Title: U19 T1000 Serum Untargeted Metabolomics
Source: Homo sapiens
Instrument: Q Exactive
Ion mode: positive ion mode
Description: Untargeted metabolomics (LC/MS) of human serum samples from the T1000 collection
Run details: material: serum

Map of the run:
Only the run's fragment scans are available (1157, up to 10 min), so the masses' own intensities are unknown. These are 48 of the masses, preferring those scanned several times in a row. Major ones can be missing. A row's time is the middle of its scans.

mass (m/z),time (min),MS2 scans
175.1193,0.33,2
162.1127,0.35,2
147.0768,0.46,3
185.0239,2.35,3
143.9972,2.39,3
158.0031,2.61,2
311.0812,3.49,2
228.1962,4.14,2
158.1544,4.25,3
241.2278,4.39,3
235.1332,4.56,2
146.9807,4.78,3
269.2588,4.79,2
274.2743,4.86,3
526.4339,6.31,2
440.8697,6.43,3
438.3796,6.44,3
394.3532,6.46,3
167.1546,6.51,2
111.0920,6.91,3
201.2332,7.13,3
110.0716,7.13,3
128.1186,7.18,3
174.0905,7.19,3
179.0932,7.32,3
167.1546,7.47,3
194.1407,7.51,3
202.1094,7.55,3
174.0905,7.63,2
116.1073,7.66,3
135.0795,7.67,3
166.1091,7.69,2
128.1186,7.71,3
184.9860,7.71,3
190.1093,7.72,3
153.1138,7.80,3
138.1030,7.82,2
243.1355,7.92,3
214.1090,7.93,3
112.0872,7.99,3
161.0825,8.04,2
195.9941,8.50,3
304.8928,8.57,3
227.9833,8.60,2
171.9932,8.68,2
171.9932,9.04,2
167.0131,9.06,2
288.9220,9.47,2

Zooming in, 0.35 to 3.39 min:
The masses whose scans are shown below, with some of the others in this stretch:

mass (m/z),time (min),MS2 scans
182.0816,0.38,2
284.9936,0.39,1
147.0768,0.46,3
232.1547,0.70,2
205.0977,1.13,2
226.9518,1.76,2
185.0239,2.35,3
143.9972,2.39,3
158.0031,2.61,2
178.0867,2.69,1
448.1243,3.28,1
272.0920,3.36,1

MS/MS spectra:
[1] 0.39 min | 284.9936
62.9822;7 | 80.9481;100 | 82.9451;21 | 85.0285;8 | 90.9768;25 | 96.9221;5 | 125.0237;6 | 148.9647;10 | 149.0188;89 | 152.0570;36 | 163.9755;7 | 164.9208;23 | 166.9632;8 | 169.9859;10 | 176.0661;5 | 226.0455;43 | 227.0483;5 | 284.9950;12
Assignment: Unassigned.

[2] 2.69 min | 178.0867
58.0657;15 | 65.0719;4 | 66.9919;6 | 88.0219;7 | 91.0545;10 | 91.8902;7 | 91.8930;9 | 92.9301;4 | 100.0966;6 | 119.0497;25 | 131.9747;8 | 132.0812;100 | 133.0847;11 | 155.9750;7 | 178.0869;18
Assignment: C10H12NO2+; most likely C10H11NO2 as [M+H]+. No structure assigned. This scan alone may not settle the call.
Ranked candidates for C10H11NO2 [M+H]+:
- 1,2,3,4-Tetrahydroisoquinoline-3-carboxylic acid, O=C(O)C1Cc2ccccc2CN1: 33%
- [(3S)-1,2,3,4-tetrahydroisoquinolin-3-yl] formate, O=COC1Cc2ccccc2CN1: 3%
- none of these: 64%
Assigned peaks:
- 58.0657 C3H8N+
- 91.0545 C7H7+
- 119.0497 C8H7O+
- 132.0812 C9H10N+
- 178.0869 C10H12NO2+ (precursor)

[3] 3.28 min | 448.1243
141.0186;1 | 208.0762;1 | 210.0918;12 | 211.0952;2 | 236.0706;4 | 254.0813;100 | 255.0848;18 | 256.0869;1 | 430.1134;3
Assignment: Tentatively Cc1c(Nc2ccccc2C(=O)OC2OC(C(=O)O)C(O)C(O)C2O)cccc1C(=O)O or a related isomer (C21H21NO10, [M+H]+). Likely class: Organooxygen compounds.
Assigned peaks:
- 210.0918 C14H12NO+
- 254.0813 C15H12NO3+

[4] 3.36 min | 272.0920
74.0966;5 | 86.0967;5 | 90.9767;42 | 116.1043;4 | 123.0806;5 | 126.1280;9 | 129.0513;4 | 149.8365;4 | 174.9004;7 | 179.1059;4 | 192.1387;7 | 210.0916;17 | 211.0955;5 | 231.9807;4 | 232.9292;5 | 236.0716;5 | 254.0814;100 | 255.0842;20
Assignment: C15H14NO4+; most likely C15H13NO4 as [M+H]+. No structure assigned.
Assigned peaks:
- 210.0916 C14H12NO+
- 236.0716 C15H10NO2+
- 254.0814 C15H12NO3+

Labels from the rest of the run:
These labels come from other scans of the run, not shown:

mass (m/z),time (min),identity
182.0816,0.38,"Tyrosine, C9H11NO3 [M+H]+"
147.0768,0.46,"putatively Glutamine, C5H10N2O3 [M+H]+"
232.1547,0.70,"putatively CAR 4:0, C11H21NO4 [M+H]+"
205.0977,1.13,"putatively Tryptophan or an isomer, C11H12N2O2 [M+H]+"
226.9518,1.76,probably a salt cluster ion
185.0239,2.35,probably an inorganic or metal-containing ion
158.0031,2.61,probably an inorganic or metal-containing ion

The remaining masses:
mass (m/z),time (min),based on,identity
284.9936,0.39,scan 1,no label
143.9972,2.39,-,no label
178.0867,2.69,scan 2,probably C10H11NO2 [M+H]+
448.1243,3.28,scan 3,"tentatively Cc1c(Nc2ccccc2C(=O)OC2OC(C(=O)O)C(O)C(O)C2O)cccc1C(=O)O or an isomer, C21H21NO10 [M+H]+"
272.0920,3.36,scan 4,probably C15H13NO4 [M+H]+